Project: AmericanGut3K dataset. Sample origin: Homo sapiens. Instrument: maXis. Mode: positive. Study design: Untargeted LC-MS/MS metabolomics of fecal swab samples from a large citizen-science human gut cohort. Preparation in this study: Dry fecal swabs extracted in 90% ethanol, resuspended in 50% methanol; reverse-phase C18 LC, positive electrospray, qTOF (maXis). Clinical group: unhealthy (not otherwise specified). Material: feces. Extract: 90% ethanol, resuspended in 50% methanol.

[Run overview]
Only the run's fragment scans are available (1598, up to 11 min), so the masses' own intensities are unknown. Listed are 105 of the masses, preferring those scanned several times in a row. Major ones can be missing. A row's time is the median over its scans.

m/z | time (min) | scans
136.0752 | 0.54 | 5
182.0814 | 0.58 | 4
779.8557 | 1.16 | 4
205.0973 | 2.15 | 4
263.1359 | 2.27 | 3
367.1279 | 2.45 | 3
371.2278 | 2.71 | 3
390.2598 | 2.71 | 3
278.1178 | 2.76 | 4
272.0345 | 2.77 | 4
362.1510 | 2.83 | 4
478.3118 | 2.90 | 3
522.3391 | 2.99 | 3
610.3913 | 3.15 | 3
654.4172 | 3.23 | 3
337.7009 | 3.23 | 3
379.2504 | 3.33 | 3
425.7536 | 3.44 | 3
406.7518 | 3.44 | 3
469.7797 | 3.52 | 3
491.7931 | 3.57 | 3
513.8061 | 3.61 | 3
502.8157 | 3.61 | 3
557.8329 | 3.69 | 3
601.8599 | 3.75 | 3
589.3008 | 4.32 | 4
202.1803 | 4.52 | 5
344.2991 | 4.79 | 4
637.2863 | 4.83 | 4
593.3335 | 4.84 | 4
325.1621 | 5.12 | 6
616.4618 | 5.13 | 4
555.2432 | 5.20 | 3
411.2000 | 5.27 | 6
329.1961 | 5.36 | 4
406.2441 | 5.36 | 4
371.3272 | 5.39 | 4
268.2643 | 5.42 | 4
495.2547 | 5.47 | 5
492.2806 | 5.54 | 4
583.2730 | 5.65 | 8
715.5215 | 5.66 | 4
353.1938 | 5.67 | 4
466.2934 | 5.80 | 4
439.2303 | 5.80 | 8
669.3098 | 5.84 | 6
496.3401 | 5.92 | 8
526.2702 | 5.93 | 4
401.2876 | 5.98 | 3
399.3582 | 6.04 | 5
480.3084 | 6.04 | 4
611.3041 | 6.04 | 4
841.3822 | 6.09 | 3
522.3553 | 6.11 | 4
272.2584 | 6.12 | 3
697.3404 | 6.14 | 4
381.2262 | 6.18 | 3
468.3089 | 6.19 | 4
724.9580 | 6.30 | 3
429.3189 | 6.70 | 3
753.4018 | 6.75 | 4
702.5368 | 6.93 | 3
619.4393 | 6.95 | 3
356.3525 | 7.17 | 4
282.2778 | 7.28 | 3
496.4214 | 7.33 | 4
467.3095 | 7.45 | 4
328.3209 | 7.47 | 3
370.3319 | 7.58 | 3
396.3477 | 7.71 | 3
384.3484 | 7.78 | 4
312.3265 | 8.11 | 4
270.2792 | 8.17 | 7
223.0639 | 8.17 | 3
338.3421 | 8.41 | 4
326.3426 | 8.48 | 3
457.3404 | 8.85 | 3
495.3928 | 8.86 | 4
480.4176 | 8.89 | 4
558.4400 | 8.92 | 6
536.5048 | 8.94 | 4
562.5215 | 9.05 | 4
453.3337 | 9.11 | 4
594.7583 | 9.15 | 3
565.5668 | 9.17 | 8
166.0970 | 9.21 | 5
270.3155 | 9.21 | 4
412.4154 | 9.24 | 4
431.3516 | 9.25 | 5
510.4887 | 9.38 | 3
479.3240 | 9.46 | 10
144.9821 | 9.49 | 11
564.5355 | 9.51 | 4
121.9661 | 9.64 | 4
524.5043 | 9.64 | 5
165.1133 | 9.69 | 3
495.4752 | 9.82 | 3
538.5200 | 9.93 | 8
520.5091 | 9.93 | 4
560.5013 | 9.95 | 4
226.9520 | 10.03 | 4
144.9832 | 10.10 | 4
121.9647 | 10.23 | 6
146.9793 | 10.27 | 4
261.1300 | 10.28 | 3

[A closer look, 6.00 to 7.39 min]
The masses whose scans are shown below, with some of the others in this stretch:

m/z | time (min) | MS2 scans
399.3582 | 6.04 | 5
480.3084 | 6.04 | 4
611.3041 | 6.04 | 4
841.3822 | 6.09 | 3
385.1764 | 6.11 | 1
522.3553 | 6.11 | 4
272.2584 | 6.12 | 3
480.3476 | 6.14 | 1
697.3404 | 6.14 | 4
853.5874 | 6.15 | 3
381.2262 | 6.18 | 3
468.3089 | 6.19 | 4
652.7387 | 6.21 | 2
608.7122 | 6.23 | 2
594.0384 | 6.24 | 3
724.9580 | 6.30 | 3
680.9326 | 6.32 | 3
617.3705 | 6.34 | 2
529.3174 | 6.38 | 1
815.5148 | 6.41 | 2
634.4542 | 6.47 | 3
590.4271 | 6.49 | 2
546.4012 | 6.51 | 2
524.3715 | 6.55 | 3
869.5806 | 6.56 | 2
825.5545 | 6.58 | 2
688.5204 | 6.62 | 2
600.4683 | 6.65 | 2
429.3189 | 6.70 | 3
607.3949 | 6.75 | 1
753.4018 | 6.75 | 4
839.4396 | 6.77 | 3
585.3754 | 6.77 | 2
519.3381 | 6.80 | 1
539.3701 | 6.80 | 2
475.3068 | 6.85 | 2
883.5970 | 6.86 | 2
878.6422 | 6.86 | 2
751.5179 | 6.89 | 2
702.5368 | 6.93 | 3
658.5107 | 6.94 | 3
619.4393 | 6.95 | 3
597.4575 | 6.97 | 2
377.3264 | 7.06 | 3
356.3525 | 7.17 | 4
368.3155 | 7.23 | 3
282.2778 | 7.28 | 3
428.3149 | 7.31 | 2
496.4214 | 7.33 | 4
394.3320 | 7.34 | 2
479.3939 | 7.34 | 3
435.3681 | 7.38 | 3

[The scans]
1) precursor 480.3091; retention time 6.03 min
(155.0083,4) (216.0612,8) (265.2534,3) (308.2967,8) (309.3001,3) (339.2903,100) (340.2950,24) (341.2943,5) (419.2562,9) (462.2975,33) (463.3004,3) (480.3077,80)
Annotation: Lipid: LPE 18:1 (C23H46NO7P, [M+H]+). The chain is known only by its carbons and double bonds.
Assigned peaks:
480.3077 = precursor
462.2975 = C23H45NO6P+
419.2562 = C21H40O6P+
339.2903 = C21H39O3+

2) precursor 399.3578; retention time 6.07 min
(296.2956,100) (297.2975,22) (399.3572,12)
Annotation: [M+H]+ of C23H46N2O3; probably pendecamaine, CCCCCCCCCCCCCCCC(=O)NCCC[N+](C)(C)CC(=O)[O-] or a near isomer. Confidence 0.80. Likely class: Carboxylic acids and derivatives.
Assigned peaks:
399.3572 = precursor
296.2956 = C19H38NO+

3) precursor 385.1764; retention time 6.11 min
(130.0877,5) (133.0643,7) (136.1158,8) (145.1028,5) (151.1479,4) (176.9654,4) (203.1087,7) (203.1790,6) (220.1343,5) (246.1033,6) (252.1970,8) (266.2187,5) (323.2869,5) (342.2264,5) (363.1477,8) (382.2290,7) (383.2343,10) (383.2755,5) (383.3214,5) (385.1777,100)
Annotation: Tentative composition C21H25N2O5+. This scan alone may not settle the call.

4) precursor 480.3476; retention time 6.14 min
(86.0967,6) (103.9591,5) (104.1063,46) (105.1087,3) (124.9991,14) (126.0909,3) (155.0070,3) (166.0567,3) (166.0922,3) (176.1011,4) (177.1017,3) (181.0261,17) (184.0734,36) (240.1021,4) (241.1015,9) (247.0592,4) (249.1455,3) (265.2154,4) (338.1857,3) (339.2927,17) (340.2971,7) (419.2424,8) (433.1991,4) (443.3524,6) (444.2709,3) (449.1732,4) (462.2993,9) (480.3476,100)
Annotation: Low-mass fragments fit 104.1063 C5H14NO+, 86.0967 C5H12N+. No confident formula. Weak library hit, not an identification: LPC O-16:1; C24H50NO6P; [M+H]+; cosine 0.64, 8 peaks.

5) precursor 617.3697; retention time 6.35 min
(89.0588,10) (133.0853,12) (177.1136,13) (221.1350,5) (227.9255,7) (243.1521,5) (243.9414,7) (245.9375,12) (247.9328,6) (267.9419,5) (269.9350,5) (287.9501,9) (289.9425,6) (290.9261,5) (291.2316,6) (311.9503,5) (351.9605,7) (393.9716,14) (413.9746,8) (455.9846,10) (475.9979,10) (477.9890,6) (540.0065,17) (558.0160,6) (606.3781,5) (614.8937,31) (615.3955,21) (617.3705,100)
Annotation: Low-mass fragments fit 89.0588 C4H9O2+. No confident formula. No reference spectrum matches.

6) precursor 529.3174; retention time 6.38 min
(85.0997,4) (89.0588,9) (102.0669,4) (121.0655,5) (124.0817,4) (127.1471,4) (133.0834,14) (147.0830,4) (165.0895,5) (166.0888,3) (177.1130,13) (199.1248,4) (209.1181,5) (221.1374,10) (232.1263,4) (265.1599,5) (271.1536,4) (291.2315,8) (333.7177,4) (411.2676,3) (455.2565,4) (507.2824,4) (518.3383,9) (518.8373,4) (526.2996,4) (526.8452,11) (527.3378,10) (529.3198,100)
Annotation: Low-mass fragments fit 127.1471 C9H19+, 121.0655 C8H9O+, 89.0588 C4H9O2+. No confident formula. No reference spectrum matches.

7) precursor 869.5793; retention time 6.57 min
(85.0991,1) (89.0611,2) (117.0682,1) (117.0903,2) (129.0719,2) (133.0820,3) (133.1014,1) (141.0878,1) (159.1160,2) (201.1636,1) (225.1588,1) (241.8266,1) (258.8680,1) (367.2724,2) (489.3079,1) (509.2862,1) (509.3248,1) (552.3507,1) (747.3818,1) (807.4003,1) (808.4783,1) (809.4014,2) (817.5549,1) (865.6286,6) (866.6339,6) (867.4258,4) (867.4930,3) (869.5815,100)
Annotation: Tentative composition C42H86NaO16+. Another ion of the same compound would help confirm this.

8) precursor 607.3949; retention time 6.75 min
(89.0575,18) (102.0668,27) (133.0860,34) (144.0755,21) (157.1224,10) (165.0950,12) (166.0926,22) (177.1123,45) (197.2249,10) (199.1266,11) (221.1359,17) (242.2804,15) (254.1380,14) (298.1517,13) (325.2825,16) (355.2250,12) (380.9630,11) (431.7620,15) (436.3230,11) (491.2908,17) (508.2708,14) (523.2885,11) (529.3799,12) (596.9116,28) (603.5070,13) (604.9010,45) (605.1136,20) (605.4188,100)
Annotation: Low-mass fragments fit 157.1224 C9H17O2+, 144.0755 C5H10N3O2+. No confident formula. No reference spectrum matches.

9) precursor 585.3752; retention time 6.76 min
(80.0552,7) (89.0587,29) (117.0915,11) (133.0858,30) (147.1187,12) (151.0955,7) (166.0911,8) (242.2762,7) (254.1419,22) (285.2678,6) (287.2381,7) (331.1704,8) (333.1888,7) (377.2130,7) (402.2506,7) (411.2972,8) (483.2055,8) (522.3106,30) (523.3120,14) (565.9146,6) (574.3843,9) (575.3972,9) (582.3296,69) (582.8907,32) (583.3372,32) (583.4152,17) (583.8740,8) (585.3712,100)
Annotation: Low-mass fragments fit 117.0915 C6H13O2+, 89.0587 C4H9O2+. No confident formula. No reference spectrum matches.

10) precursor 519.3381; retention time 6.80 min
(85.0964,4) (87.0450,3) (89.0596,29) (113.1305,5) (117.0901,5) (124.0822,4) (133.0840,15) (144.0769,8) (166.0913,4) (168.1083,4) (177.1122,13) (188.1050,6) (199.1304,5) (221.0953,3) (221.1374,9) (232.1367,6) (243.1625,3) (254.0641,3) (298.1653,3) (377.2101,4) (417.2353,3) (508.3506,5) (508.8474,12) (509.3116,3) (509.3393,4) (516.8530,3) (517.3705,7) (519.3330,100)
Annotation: Low-mass fragments fit 89.0596 C4H9O2+. No confident formula. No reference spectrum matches.

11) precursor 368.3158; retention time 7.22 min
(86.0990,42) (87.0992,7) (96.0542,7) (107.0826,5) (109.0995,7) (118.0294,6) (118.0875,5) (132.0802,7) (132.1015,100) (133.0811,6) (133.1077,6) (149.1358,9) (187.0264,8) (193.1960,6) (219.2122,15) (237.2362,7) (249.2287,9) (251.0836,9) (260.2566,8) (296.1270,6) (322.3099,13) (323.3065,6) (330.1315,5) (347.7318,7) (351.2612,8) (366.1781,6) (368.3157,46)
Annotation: C22H42NO3+; most likely C22H41NO3 as [M+H]+. No structure assigned. Confidence 0.88. Likely class: Carboxylic acids and derivatives.
Assigned peaks:
368.3157 = precursor
322.3099 = C21H40NO+
260.2566 = C15H34NO2+
132.1015 = C6H14NO2+
132.0802 = C9H10N+

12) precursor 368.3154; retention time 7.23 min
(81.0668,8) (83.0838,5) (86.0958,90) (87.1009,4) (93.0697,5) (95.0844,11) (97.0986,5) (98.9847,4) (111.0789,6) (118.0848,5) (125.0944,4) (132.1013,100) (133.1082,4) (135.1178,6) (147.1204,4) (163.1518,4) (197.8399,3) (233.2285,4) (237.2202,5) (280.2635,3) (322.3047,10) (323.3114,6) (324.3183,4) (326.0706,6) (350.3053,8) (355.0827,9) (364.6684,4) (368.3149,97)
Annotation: C22H42NO3+; most likely C22H41NO3 as [M+H]+. No structure assigned. This scan alone may not settle the call. Confidence 0.75.
Assigned peaks:
368.3149 = precursor
350.3053 = C22H40NO2+
237.2202 = C16H29O+
132.1013 = C6H14NO2+
95.0844 = C7H11+
93.0697 = C7H9+
86.0958 = C5H12N+

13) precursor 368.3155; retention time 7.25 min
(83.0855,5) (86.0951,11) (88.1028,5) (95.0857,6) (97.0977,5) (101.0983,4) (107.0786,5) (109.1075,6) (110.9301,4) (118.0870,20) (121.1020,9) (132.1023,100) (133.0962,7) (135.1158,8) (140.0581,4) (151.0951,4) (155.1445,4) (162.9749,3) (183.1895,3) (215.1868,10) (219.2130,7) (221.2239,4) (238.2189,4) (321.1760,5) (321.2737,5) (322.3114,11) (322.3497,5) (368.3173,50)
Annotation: A weak lead: FA 16:1 amide of leucine, C22H41NO3, [M+H]+. Confidence 0.58.
Assigned peaks:
368.3173 = precursor
322.3114 = C21H40NO+
135.1158 = C10H15+
132.1023 = C6H14NO2+
118.0870 = C5H12NO2+
95.0857 = C7H11+
83.0855 = C6H11+

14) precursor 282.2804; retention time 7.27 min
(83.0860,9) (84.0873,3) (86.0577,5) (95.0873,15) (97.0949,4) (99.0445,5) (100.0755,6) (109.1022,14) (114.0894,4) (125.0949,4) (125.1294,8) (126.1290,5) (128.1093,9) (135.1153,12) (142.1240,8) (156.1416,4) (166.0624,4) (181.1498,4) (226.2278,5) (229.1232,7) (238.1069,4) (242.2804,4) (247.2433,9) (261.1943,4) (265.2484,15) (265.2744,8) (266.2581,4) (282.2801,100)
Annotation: Tentative composition C18H36NO+. This scan alone may not settle the call.

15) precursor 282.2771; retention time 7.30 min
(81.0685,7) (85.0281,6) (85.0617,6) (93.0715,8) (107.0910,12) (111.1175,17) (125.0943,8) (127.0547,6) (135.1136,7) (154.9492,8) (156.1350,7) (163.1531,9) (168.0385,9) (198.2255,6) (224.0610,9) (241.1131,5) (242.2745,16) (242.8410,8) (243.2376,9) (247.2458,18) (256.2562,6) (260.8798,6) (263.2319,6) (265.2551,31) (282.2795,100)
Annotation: Composition C18H36NO+; not identified further. This scan alone may not settle the call.

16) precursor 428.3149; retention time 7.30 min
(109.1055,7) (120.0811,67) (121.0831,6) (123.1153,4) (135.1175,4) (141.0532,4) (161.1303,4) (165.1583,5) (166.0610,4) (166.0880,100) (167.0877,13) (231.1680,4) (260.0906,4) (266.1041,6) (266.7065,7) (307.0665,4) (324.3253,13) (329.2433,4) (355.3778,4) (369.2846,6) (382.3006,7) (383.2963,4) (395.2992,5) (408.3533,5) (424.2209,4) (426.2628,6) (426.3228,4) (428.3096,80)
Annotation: Composition C27H42NO3+; not identified further. This scan alone may not settle the call.

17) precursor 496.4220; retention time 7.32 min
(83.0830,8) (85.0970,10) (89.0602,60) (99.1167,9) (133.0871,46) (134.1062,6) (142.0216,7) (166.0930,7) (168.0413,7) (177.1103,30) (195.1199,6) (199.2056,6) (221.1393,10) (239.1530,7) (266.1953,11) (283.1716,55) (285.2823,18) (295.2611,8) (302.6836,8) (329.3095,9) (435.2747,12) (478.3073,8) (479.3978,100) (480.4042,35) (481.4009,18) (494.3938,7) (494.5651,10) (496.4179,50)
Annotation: Tentative composition C26H58NO7+. This scan alone may not settle the call.

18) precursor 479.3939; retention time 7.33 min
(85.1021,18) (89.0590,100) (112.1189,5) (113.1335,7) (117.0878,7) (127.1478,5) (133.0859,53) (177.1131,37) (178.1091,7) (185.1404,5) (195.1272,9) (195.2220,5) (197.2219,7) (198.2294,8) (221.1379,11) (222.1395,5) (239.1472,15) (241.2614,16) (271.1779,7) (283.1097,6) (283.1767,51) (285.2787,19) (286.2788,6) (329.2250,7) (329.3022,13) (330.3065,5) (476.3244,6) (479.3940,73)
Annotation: C26H55O7+; most likely C26H54O7 as [M+H]+. No structure assigned. This scan alone may not settle the call. Confidence 0.76.
Ranked candidates for C26H54O7 [M+H]+:
3,6,9,12,15,18-Hexaoxadotriacontan-1-ol, CCCCCCCCCCCCCCOCCOCCOCCOCCOCCOCCO, p=0.31
CCCCCCCCCCCCCCC(O)COCCOCCOCCOCCOCCO, p=0.05
CCCCCCCCCCOCCOCCOCCOCCOCCOCCCCCCO, p=0.04
CCCCCCCCCCCCCCOCOCCCOCCOCCOCCOCCO, p=0.04
none of these, p=0.56
Assigned peaks:
479.3940 = precursor
329.3022 = C20H41O3+
285.2787 = C18H37O2+
239.1472 = C10H23O6+
127.1478 = C9H19+

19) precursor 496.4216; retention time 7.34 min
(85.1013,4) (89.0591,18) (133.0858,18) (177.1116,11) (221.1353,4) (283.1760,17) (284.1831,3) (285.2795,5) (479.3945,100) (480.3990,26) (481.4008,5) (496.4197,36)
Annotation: Elutes with scan 18, and the two masses fit one molecule, C26H54O7, as [M+H]+ there and [M+NH4]+ here. Tentatively 3,6,9,12,15,18-Hexaoxadotriacontan-1-ol, CCCCCCCCCCCCCCOCCOCCOCCOCCOCCOCCO or a related isomer (C26H54O7, [M+NH4]+). Confidence 0.67.
Assigned peaks:
496.4197 = precursor
479.3945 = C26H55O7+
283.1760 = C12H27O7+

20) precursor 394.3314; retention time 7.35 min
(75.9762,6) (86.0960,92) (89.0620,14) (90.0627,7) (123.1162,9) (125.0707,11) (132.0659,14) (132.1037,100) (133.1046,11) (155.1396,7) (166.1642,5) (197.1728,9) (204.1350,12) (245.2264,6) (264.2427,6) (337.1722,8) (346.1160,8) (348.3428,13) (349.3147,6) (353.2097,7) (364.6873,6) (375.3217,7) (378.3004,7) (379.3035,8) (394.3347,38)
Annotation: Composition C24H44NO3+; not identified further.

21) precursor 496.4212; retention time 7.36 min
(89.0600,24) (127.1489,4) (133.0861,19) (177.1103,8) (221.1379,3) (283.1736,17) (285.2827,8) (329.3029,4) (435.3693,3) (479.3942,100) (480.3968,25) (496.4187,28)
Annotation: Comes out with scan 18, and together they fit one molecule, C26H54O7, as [M+H]+ there and [M+NH4]+ here. Tentatively 3,6,9,12,15,18-Hexaoxadotriacontan-1-ol, CCCCCCCCCCCCCCOCCOCCOCCOCCOCCOCCO or a related isomer (C26H54O7, [M+NH4]+). Confidence 0.66. Likely class: Organooxygen compounds.
Assigned peaks:
496.4187 = precursor
479.3942 = C26H55O7+
283.1736 = C12H27O7+

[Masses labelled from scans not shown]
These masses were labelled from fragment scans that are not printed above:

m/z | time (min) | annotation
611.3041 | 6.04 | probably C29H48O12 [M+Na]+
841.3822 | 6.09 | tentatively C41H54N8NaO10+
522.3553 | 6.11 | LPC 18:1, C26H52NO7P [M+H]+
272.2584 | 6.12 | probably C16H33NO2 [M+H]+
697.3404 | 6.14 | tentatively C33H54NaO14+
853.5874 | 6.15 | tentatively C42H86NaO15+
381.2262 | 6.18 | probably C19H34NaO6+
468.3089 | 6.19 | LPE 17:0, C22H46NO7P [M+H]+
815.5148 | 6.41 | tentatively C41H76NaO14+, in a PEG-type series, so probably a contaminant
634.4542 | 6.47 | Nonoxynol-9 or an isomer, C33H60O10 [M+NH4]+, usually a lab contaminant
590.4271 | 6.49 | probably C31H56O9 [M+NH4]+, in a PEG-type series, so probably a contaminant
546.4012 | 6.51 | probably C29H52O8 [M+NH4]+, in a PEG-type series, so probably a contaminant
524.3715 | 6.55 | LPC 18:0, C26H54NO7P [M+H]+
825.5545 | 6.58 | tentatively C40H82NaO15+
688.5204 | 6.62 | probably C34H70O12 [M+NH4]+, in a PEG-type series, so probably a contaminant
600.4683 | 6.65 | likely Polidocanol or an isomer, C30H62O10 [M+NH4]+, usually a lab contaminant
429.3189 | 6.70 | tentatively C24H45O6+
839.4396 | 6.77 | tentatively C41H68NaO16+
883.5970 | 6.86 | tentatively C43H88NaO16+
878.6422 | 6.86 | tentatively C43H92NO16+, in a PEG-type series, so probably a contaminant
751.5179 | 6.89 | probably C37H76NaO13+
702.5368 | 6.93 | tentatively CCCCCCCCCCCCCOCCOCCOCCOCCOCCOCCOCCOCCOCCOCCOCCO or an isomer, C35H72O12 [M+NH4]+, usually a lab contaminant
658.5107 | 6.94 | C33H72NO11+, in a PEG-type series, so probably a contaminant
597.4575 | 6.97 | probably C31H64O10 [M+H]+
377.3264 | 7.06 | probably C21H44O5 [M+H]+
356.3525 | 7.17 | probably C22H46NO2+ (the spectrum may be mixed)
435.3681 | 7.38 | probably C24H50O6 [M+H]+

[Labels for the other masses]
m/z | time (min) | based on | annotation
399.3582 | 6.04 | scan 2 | likely pendecamaine or an isomer, C23H46N2O3 [M+H]+, usually a lab contaminant
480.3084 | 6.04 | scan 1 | LPE 18:1, C23H46NO7P [M+H]+
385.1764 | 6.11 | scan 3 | tentatively C21H25N2O5+
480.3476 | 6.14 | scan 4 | unassigned
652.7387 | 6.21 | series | probably a PEG-type polymer or detergent, in a series 44.026 Da apart in neutral mass
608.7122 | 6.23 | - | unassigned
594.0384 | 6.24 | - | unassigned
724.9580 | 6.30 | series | probably a PEG-type polymer or detergent, in a series 44.026 Da apart in neutral mass
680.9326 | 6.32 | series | probably a PEG-type polymer or detergent, in a series 44.026 Da apart in neutral mass
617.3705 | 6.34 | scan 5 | unassigned
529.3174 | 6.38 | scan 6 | unassigned
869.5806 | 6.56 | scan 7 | tentatively C42H86NaO16+
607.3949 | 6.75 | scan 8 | unassigned
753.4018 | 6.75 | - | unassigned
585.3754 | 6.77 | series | probably a PEG-type polymer or detergent, in a series 44.026 Da apart in neutral mass
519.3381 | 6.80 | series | probably a PEG-type polymer or detergent, in a series 44.026 Da apart in neutral mass
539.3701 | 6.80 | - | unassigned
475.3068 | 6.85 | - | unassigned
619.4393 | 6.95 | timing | probably [M+Na]+ of the molecule that gives 597.4575 (C31H64O10)
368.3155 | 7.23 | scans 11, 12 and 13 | tentatively FA 16:1 amide of leucine, C22H41NO3 [M+H]+
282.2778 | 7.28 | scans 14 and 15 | tentatively C18H36NO+
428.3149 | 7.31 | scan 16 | probably C27H42NO3+
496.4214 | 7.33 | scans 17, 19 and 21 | tentatively 3,6,9,12,15,18-Hexaoxadotriacontan-1-ol or an isomer, C26H54O7 [M+NH4]+, usually a lab contaminant
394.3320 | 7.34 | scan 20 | probably C24H44NO3+
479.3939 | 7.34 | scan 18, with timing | probably [M+H]+ of the molecule that gives 496.4214 (tentatively 3,6,9,12,15,18-Hexaoxadotriacontan-1-ol or an isomer), usually a lab contaminant

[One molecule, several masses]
- At 6.97 min, 2 masses probably come from one molecule, C31H64O10: 597.4575 [M+H]+ and 619.4393 [M+Na]+.
- At 7.33 min, 2 masses probably come from one molecule, tentatively 3,6,9,12,15,18-Hexaoxadotriacontan-1-ol or an isomer (C26H54O7), usually a lab contaminant: 496.4214 [M+NH4]+ and 479.3939 [M+H]+.